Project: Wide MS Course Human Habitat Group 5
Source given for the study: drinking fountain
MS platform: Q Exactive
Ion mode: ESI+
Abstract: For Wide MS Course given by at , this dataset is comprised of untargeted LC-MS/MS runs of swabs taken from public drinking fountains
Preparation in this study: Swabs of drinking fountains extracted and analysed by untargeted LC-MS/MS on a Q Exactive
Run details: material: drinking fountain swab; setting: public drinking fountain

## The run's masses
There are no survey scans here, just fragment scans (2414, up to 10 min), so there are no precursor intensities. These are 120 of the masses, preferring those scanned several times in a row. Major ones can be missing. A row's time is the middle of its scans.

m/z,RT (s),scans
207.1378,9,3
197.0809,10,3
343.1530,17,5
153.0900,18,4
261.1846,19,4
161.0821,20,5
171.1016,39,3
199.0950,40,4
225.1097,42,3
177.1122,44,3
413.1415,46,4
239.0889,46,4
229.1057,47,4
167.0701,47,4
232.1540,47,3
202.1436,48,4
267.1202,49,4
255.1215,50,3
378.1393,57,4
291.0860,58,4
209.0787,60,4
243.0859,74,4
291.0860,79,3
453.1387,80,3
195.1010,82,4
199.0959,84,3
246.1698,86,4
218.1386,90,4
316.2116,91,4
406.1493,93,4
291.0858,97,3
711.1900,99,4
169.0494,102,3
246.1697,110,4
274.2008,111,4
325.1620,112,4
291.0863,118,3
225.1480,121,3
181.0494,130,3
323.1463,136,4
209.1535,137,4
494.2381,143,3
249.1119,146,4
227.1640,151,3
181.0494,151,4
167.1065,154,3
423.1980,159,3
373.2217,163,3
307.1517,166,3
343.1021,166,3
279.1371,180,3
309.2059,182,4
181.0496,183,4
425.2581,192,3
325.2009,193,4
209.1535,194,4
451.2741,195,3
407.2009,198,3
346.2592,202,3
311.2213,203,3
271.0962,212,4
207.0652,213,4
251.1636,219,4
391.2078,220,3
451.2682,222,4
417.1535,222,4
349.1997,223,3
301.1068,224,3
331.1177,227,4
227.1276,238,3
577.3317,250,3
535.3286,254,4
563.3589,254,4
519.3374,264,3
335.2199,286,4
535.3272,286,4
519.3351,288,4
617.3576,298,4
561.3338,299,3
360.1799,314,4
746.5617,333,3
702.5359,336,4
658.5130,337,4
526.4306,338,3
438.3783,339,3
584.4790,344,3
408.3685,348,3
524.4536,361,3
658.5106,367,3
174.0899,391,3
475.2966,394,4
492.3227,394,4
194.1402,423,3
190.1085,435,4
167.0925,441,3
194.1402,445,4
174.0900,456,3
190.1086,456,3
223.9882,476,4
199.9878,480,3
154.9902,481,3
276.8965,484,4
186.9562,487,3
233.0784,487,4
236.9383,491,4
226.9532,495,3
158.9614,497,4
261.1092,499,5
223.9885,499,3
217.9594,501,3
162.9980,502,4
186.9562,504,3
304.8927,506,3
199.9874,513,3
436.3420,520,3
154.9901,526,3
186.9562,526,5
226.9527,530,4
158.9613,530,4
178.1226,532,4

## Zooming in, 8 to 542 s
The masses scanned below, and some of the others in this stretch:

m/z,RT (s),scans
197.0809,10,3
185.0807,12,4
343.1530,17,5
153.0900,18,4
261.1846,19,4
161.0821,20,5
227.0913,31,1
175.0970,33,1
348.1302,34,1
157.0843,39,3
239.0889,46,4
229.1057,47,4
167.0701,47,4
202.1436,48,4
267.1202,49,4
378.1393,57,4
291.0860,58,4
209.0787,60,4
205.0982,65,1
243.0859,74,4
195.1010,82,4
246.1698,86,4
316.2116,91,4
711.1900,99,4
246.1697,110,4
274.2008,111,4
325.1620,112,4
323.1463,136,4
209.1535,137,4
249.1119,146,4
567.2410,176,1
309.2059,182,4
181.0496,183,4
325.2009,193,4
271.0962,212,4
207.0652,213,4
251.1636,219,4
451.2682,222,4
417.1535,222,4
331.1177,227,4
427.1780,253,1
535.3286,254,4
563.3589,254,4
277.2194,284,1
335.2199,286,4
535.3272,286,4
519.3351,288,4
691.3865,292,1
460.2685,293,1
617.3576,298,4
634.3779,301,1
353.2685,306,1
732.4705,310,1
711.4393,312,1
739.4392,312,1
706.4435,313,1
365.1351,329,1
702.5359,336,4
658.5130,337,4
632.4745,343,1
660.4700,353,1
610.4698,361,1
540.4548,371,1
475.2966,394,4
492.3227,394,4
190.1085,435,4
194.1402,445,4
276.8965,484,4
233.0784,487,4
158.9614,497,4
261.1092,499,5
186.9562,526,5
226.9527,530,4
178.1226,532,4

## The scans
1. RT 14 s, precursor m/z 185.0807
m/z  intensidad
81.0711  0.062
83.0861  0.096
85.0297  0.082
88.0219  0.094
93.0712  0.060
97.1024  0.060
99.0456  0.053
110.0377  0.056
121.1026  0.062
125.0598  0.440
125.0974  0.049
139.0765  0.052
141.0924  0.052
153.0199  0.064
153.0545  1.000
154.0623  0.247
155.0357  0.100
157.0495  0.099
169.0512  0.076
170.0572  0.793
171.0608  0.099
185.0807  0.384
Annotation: Ion C9H13O4+, likely [M+H]+ of C9H12O4; structure open.
Annotated peaks: 185.0807 C9H13O4+ precursor | 170.0572 C8H10O4+• | 157.0495 C7H9O4+ loss of C2H4 | 154.0623 C8H10O3+• | 153.0545 C8H9O3+ loss of CH4O | 125.0598 C7H9O2+ loss of C2H4O2 | 83.0861 C6H11+

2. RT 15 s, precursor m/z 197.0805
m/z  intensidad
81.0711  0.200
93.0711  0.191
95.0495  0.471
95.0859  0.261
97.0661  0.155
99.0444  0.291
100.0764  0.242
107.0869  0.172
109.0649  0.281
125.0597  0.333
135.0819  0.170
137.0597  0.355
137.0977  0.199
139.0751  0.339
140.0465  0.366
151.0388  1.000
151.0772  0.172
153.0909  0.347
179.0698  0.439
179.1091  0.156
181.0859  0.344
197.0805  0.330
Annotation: The ion is C10H13O4+.
Annotated peaks: 197.0805 C10H13O4+ precursor | 179.0698 C10H11O3+ loss of H2O | 151.0388 C8H7O3+ loss of C2H6O | 140.0465 C7H8O3+• | 139.0751 C8H11O2+ loss of C2H2O2 | 137.0597 C8H9O2+ loss of C2H4O2 | 125.0597 C7H9O2+ loss of C3H4O2 | 109.0649 C7H9O+ loss of C3H4O3 | 99.0444 C5H7O2+ loss of C5H6O2 | 95.0859 C7H11+ | 95.0495 C6H7O+
Possible structures for C10H12O4 [M+H]+ (probability): Cantharidin, CC12C(=O)OC(=O)C1(C)C1CCC2O1 (25%) | Simple Pyrone 3, COc1cc(=O)oc(C2(C)CO2)c1C (7%) | 6-Hydroxy-2,4-dimethoxy-3-methylbenzaldehyde, COc1cc(O)c(C=O)c(OC)c1C (3%) | other (65%)

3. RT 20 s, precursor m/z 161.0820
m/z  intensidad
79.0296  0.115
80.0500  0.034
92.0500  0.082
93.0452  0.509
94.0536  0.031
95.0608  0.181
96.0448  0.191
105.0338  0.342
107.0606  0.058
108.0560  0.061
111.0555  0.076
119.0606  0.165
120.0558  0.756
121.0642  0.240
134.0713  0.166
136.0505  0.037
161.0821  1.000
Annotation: The ion is C8H9N4+.
Annotated peaks: 161.0821 C8H9N4+ precursor | 134.0713 C7H8N3+ loss of HCN | 121.0642 C6H7N3+• | 120.0558 C6H6N3+ loss of C2H3N | 119.0606 C7H7N2+ loss of CH2N2 | 108.0560 C5H6N3+ loss of C3H3N | 107.0606 C6H7N2+ loss of C2H2N2 | 95.0608 C5H7N2+ loss of C3H2N2 | 93.0452 C5H5N2+ loss of C3H4N2 | 92.0500 C6H6N+ loss of C2H3N3 | 80.0500 C5H6N+ loss of C3H3N3 | 79.0296 C4H3N2+ loss of C4H6N2

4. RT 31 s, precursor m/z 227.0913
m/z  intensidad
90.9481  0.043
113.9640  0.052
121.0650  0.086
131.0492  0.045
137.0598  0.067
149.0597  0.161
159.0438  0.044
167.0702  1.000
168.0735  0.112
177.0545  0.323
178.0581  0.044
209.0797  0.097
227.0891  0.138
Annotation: Ion C11H15O5+, likely [M+H]+ of C11H14O5; structure open.
Annotated peaks: 227.0891 C11H15O5+ precursor | 177.0545 C10H9O3+ | 167.0702 C9H11O3+ loss of C2H4O2 | 159.0438 C10H7O2+ | 149.0597 C9H9O2+ loss of C2H6O3 | 137.0598 C8H9O2+ loss of C3H6O3 | 131.0492 C9H7O+ | 121.0650 C8H9O+

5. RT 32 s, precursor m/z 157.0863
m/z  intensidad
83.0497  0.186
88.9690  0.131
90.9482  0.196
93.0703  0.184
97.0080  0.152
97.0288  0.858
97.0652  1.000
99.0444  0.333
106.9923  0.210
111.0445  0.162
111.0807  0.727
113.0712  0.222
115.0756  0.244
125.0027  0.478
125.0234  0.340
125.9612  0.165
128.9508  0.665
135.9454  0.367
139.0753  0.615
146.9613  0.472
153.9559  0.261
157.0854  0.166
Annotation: Ion C8H13O3+, likely [M+H]+ of C8H12O3; structure open.
Annotated peaks: 157.0854 C8H13O3+ precursor | 139.0753 C8H11O2+ loss of H2O | 115.0756 C6H11O2+ loss of C2H2O | 111.0807 C7H11O+ loss of CH2O2 | 111.0445 C6H7O2+ loss of C2H6O | 99.0444 C5H7O2+ loss of C3H6O | 97.0652 C6H9O+ loss of C2H4O2 | 97.0288 C5H5O2+ loss of C3H8O | 93.0703 C7H9+ loss of CH2O2 + H2O | 83.0497 C5H7O+ loss of C3H6O2

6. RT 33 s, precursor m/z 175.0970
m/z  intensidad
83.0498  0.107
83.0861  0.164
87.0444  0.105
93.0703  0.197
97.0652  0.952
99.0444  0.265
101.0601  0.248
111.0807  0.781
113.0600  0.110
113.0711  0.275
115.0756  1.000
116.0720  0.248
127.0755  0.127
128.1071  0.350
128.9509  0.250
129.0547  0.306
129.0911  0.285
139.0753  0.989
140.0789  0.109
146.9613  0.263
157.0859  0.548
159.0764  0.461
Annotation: Ion C8H15O4+, likely [M+H]+ of C8H14O4; structure open.
Annotated peaks: 157.0859 C8H13O3+ loss of H2O | 139.0753 C8H11O2+ loss of 2 H2O | 129.0911 C7H13O2+ loss of CH2O2 | 129.0547 C6H9O3+ loss of C2H6O | 127.0755 C7H11O2+ loss of CH4O2 | 115.0756 C6H11O2+ loss of C2H4O2 | 113.0600 C6H9O2+ loss of C2H6O2 | 111.0807 C7H11O+ loss of CH2O2 + H2O | 101.0601 C5H9O2+ loss of C3H6O2 | 99.0444 C5H7O2+ loss of C3H8O2 | 97.0652 C6H9O+ loss of C2H6O3 | 93.0703 C7H9+ | 87.0444 C4H7O2+ loss of C4H8O2 | 83.0861 C6H11+ loss of C2H4O4 | 83.0498 C5H7O+ loss of C3H8O3

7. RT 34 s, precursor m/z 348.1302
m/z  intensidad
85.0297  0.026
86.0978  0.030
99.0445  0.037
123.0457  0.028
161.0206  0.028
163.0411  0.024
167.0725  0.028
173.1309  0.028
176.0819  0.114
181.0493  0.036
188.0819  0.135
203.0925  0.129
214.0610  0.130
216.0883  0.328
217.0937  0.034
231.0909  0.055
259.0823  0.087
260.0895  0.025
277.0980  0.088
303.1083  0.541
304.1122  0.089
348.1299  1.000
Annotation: [M+H]+ of C15H17N5O5: Kinetin Riboside, OCC1OC(n2cnc3c(NCc4ccco4)ncnc32)C(O)C1O, or an isomer much like it.
Annotated peaks: 348.1299 C15H18N5O5+ precursor | 303.1083 C14H15N4O4+ loss of CH3NO | 259.0823 C12H11N4O3+ loss of C3H7NO2 | 216.0883 C10H10N5O+ | 214.0610 C11H8N3O2+ | 203.0925 C10H11N4O+ | 188.0819 C10H10N3O+ | 181.0493 C9H9O4+ | 176.0819 C9H10N3O+ | 99.0445 C5H7O2+
Possible structures for C15H17N5O5 [M+H]+ (probability): Kinetin Riboside, OCC1OC(n2cnc3c(NCc4ccco4)ncnc32)C(O)C1O (48%) | CC#Cc1nc(N)c2c(C(N)=O)cn(C3OC(CO)C(O)C3O)c2n1 (6%) | other (46%)

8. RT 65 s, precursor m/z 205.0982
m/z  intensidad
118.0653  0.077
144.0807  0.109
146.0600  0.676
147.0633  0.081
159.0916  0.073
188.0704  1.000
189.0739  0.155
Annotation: [M+H]+ of C11H12N2O2, probably Tryptophan, NC(Cc1c[nH]c2ccccc12)C(=O)O.
Annotated peaks: 188.0704 C11H10NO2+ loss of NH3 | 159.0916 C10H11N2+ tryptophan immonium | 146.0600 C9H8NO+ loss of C2H5NO | 144.0807 C10H10N+ loss of CH3NO2 | 118.0653 C8H8N+ (piece *c1c[nH]c2ccccc12)
Possible structures for C11H12N2O2 [M+H]+ (probability): Tryptophan, NC(Cc1c[nH]c2ccccc12)C(=O)O (84%) | other (16%)

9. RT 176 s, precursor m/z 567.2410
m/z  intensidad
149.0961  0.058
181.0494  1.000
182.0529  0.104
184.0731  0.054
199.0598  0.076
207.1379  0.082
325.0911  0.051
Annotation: Ion formula probably C28H39O12+.
Annotated peaks: 325.0911 C15H17O8+ | 207.1379 C13H19O2+ | 199.0598 C9H11O5+ | 181.0494 C9H9O4+

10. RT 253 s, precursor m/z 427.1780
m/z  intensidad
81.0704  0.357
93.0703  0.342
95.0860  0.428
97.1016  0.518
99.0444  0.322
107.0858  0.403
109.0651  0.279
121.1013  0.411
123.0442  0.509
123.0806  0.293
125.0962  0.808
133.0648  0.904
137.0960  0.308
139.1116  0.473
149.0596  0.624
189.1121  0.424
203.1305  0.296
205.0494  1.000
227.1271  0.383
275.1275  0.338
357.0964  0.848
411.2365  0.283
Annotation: Low-mass fragments fit 139.1116 C9H15O+, 137.0960 C9H13O+, 123.0442 C7H7O2+, 109.0651 C7H9O+, 107.0858 C8H11+, 99.0444 C5H7O2+, 97.1016 C7H13+, 95.0860 C7H11+, 93.0703 C7H9+, 81.0704 C6H9+.

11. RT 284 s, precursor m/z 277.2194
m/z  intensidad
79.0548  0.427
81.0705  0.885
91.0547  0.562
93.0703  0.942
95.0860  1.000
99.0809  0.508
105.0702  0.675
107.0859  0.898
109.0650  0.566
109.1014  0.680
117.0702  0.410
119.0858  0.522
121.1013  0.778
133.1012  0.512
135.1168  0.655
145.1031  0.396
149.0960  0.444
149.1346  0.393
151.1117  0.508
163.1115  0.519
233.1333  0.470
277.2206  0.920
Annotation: Ranked ion formulas (unconfirmed): C15H33O2S+ 0.16.

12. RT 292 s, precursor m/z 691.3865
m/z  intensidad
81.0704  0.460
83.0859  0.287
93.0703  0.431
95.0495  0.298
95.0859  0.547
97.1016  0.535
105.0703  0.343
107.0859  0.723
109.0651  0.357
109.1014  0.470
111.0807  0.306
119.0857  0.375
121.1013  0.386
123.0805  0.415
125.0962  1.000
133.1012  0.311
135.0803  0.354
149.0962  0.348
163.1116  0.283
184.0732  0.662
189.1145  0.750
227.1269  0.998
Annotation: Low-mass fragments fit 163.1116 C11H15O+, 119.0857 C9H11+, 111.0807 C7H11O+, 109.1014 C8H13+, 109.0651 C7H9O+, 107.0859 C8H11+, 105.0703 C8H9+, 97.1016 C7H13+, 95.0859 C7H11+, 95.0495 C6H7O+, 93.0703 C7H9+, 83.0859 C6H11+, 81.0704 C6H9+.

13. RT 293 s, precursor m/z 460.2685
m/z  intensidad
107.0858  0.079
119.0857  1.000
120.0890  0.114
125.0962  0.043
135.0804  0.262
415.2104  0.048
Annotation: Ion C26H38NO6+; neutral C26H34O6, RDBE 10; structure open.
Annotated peaks: 415.2104 C24H31O6+ loss of C2H7N | 119.0857 C9H11+ | 107.0858 C8H11+

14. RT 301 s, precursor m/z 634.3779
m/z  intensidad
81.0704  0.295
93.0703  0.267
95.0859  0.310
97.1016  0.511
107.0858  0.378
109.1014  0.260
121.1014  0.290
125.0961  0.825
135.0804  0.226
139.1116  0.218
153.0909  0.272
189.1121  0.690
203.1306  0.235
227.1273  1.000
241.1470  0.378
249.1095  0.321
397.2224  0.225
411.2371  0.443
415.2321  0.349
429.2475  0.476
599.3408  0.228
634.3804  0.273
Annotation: The ion is C31H56NO12+.
Annotated peaks: 634.3804 C31H56NO12+ precursor | 599.3408 C31H51O11+ loss of H2O + NH3 | 429.2475 C22H37O8+ | 415.2321 C21H35O8+ | 411.2371 C22H35O7+ | 397.2224 C21H33O7+ | 241.1470 C16H19NO+• | 227.1273 C12H19O4+ | 203.1306 C13H17NO+• | 189.1121 C9H17O4+ | 139.1116 C9H15O+ | 109.1014 C8H13+ | 107.0858 C8H11+ | 97.1016 C7H13+ | 95.0859 C7H11+ | 93.0703 C7H9+ | 81.0704 C6H9+

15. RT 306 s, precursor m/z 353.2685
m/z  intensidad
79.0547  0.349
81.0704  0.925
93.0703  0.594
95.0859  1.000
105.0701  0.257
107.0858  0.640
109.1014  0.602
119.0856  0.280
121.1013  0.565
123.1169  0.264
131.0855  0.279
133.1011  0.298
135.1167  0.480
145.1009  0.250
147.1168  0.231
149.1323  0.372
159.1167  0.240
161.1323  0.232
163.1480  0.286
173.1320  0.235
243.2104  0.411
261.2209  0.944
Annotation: Ion C21H37O4+, likely [M+H]+ of C21H36O4; structure open. Class: Fatty Acyls.
Annotated peaks: 261.2209 C18H29O+ loss of C3H8O3 | 243.2104 C18H27+ | 173.1320 C13H17+ | 163.1480 C12H19+ | 161.1323 C12H17+ | 159.1167 C12H15+ | 149.1323 C11H17+ | 147.1168 C11H15+ | 145.1009 C11H13+ | 135.1167 C10H15+ | 131.0855 C10H11+ | 123.1169 C9H15+ | 119.0856 C9H11+ | 109.1014 C8H13+ | 107.0858 C8H11+ | 105.0701 C8H9+ | 95.0859 C7H11+ | 93.0703 C7H9+ | 81.0704 C6H9+ | 79.0547 C6H7+

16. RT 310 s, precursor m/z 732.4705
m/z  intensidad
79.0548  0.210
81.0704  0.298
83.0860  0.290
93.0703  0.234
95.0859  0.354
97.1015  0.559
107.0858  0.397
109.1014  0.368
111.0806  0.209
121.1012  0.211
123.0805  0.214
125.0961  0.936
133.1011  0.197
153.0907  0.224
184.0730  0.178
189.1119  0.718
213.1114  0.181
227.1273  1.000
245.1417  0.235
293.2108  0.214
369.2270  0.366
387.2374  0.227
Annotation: Low-mass fragments fit 111.0806 C7H11O+, 109.1014 C8H13+, 107.0858 C8H11+, 97.1015 C7H13+, 95.0859 C7H11+, 93.0703 C7H9+, 83.0860 C6H11+, 81.0704 C6H9+, 79.0548 C6H7+. Ranked ion formulas (unconfirmed): C41H66NO10+ 0.13.

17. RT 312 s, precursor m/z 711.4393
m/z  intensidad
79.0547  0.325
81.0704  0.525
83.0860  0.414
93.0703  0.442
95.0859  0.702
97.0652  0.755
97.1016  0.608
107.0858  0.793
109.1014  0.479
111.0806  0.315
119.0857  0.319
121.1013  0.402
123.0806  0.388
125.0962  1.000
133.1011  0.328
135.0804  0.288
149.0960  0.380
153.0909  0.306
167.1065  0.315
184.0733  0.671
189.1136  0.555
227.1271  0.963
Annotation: Low-mass fragments fit 119.0857 C9H11+, 111.0806 C7H11O+, 109.1014 C8H13+, 107.0858 C8H11+, 97.1016 C7H13+, 97.0652 C6H9O+, 95.0859 C7H11+, 93.0703 C7H9+, 83.0860 C6H11+, 81.0704 C6H9+, 79.0547 C6H7+. Ranked ion formulas (unconfirmed): C49H59O4+ 0.35.

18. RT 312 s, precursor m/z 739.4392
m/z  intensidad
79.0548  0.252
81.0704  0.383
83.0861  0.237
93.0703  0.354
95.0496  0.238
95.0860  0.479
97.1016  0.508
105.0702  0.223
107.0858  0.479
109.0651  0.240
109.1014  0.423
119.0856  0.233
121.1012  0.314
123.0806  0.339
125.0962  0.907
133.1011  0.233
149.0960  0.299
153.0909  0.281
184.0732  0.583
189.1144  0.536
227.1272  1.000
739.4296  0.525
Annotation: Low-mass fragments fit 119.0856 C9H11+, 109.1014 C8H13+, 109.0651 C7H9O+, 107.0858 C8H11+, 105.0702 C8H9+, 97.1016 C7H13+, 95.0860 C7H11+, 95.0496 C6H7O+, 93.0703 C7H9+, 83.0861 C6H11+, 81.0704 C6H9+, 79.0548 C6H7+. Ranked ion formulas (unconfirmed): C43H63O10+ 0.37.

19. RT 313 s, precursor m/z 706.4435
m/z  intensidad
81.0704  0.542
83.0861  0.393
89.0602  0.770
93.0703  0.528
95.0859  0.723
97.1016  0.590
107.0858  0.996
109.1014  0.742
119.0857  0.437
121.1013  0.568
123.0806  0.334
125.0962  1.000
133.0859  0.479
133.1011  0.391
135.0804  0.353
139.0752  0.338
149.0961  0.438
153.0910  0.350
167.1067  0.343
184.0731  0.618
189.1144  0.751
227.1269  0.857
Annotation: Formula only (level 4): ion C39H65NO8P+; adduct uncertain.
Annotated peaks: 227.1269 C12H19O4+ | 189.1144 C12H15NO+• | 184.0731 C5H15NO4P+ | 167.1067 C10H15O2+ | 139.0752 C8H11O2+ | 119.0857 C9H11+ | 109.1014 C8H13+ | 107.0858 C8H11+ | 97.1016 C7H13+ | 95.0859 C7H11+ | 93.0703 C7H9+ | 83.0861 C6H11+ | 81.0704 C6H9+

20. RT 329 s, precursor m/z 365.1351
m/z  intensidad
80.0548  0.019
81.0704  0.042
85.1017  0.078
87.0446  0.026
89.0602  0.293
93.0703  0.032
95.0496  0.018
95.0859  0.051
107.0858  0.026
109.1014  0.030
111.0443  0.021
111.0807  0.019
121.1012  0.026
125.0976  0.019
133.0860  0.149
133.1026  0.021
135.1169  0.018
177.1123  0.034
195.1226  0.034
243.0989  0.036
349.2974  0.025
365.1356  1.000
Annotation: Ion C20H22NaO5+, likely [M+Na]+ of C20H22O5; structure open.
Annotated peaks: 365.1356 C20H22NaO5+ precursor | 243.0989 C13H16NaO3+ | 135.1169 C10H15+ | 111.0807 C7H11O+ | 111.0443 C6H7O2+ | 109.1014 C8H13+ | 107.0858 C8H11+ | 95.0859 C7H11+ | 95.0496 C6H7O+ | 93.0703 C7H9+ | 87.0446 C4H7O2+ | 85.1017 C6H13+ | 81.0704 C6H9+

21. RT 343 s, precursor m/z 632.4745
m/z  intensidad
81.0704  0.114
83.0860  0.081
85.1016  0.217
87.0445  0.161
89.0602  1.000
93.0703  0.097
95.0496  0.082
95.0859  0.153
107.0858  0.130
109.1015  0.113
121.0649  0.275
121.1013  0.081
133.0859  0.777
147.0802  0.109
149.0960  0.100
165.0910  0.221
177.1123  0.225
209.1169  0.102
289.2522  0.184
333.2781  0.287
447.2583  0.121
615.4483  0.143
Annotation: Ion C34H66NO9+, likely [M+NH4]+ of C34H62O9; structure open.
Annotated peaks: 615.4483 C34H63O9+ loss of NH3 | 447.2583 C22H39O9+ | 333.2781 C22H37O2+ | 289.2522 C20H33O+ | 209.1169 C12H17O3+ | 165.0910 C10H13O2+ | 147.0802 C10H11O+ | 121.0649 C8H9O+ | 109.1015 C8H13+ | 107.0858 C8H11+ | 95.0859 C7H11+ | 95.0496 C6H7O+ | 93.0703 C7H9+ | 87.0445 C4H7O2+ | 85.1016 C6H13+ | 83.0860 C6H11+ | 81.0704 C6H9+

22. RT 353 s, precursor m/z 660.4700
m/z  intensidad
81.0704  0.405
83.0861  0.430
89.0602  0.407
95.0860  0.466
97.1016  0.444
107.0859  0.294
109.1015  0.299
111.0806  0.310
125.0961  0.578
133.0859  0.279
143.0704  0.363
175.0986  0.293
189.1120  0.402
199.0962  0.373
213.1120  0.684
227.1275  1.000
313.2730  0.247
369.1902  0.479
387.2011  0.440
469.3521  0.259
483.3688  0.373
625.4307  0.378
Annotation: The ion is C35H66NO10+. Class: Glycerolipids.
Annotated peaks: 625.4307 C35H61O9+ loss of H2O + NH3 | 483.3688 C28H51O6+ | 469.3521 C27H49O6+ | 387.2011 C19H31O8+ | 313.2730 C19H37O3+ | 227.1275 C12H19O4+ | 213.1120 C11H17O4+ | 199.0962 C10H15O4+ | 189.1120 C9H17O4+ | 175.0986 C11H13NO+• | 143.0704 C7H11O3+ | 111.0806 C7H11O+ | 109.1015 C8H13+ | 107.0859 C8H11+ | 97.1016 C7H13+ | 95.0860 C7H11+ | 83.0861 C6H11+ | 81.0704 C6H9+

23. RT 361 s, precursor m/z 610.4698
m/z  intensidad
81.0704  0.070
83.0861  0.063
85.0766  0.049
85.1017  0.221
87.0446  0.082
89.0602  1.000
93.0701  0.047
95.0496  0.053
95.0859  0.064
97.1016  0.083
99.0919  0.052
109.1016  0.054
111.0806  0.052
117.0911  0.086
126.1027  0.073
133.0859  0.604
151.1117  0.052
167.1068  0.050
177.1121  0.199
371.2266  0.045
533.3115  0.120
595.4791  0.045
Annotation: Low-mass fragments fit 151.1117 C10H15O+, 126.1027 C6H12N3+, 117.0911 C6H13O2+, 111.0806 C7H11O+, 109.1016 C8H13+, 99.0919 C5H11N2+, 97.1016 C7H13+, 95.0859 C7H11+, 95.0496 C6H7O+, 89.0602 C4H9O2+, 87.0446 C4H7O2+, 85.1017 C6H13+, 83.0861 C6H11+, 81.0704 C6H9+. Possible markers: 89.0602 (polyethylene glycol unit).

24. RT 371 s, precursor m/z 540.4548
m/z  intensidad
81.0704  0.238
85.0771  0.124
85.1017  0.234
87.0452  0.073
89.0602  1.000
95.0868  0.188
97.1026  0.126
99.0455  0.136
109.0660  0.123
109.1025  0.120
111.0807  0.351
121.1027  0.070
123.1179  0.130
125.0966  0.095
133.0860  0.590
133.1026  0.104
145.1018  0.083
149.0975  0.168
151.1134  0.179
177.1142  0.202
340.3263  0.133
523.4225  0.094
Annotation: Low-mass fragments fit 145.1018 C11H13+, 111.0807 C7H11O+, 89.0602 C4H9O2+, 85.1017 C6H13+, 81.0704 C6H9+. Possible markers: 89.0602 (polyethylene glycol unit).

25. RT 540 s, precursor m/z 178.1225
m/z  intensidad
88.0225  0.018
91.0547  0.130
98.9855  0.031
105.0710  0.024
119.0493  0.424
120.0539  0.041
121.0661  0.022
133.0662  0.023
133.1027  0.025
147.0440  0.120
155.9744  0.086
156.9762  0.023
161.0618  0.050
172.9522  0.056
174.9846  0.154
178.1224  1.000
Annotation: Ion formula probably C11H16NO+.
Annotated peaks: 178.1224 C11H16NO+ precursor | 119.0493 C8H7O+ loss of C3H9N | 91.0547 C7H7+ loss of C4H9NO

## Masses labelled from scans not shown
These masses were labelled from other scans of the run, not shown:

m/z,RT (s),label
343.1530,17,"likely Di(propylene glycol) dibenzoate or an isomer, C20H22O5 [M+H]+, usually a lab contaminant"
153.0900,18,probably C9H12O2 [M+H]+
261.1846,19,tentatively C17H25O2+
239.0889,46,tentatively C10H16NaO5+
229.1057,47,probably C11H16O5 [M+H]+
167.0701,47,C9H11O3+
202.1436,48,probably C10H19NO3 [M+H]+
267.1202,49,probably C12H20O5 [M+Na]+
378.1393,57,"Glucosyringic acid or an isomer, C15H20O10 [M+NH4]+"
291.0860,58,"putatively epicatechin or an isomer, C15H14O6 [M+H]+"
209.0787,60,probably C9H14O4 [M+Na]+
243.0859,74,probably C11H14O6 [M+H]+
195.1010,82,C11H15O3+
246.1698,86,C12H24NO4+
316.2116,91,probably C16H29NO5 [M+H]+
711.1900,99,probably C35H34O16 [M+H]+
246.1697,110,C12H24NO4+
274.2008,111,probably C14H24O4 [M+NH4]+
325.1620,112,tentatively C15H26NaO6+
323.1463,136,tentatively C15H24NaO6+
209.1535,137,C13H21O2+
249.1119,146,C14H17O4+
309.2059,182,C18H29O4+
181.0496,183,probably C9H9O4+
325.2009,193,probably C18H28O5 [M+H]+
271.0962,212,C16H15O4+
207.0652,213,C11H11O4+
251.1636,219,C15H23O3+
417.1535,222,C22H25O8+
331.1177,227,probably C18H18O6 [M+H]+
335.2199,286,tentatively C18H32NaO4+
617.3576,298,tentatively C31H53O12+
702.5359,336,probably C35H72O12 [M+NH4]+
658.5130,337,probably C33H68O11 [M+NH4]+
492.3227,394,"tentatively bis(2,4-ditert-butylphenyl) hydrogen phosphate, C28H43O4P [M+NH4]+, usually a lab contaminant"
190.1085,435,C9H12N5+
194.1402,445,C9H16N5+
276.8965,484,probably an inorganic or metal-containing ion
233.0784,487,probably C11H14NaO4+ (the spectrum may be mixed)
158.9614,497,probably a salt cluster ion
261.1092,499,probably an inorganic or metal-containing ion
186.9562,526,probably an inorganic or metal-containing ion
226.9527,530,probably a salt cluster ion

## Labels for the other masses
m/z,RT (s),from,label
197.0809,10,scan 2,C10H13O4+
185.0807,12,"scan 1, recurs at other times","probably C9H12O4 [M+H]+ (perhaps background, or a peak's tail)"
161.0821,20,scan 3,C8H9N4+
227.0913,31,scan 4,probably C11H14O5 [M+H]+
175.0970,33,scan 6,probably C8H14O4 [M+H]+
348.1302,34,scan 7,"Kinetin Riboside or an isomer, C15H17N5O5 [M+H]+"
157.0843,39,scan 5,probably C8H12O3 [M+H]+
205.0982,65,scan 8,"likely Tryptophan, C11H12N2O2 [M+H]+"
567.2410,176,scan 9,tentatively C28H39O12+
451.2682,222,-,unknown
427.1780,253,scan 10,unknown
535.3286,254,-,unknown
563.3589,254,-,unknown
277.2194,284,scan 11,unknown
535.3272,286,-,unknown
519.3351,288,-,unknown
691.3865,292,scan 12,unknown
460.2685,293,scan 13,C26H38NO6+
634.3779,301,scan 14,C31H56NO12+
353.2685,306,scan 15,probably C21H36O4 [M+H]+
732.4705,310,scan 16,unknown
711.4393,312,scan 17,unknown
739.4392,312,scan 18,unknown
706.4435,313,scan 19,C39H65NO8P+
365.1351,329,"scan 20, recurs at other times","probably C20H22O5 [M+Na]+ (perhaps background, or a peak's tail)"
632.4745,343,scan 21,probably C34H62O9 [M+NH4]+
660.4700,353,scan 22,C35H66NO10+
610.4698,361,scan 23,unknown
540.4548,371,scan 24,unknown
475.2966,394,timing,"probably [M+H]+ of the molecule that gives 492.3227 (C28H43O4P), usually a lab contaminant"
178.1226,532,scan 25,tentatively C11H16NO+

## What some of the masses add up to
- At 394 s, 2 masses probably come from one molecule, tentatively bis(2,4-ditert-butylphenyl) hydrogen phosphate (C28H43O4P), usually a lab contaminant: 492.3227 [M+NH4]+ and 475.2966 [M+H]+.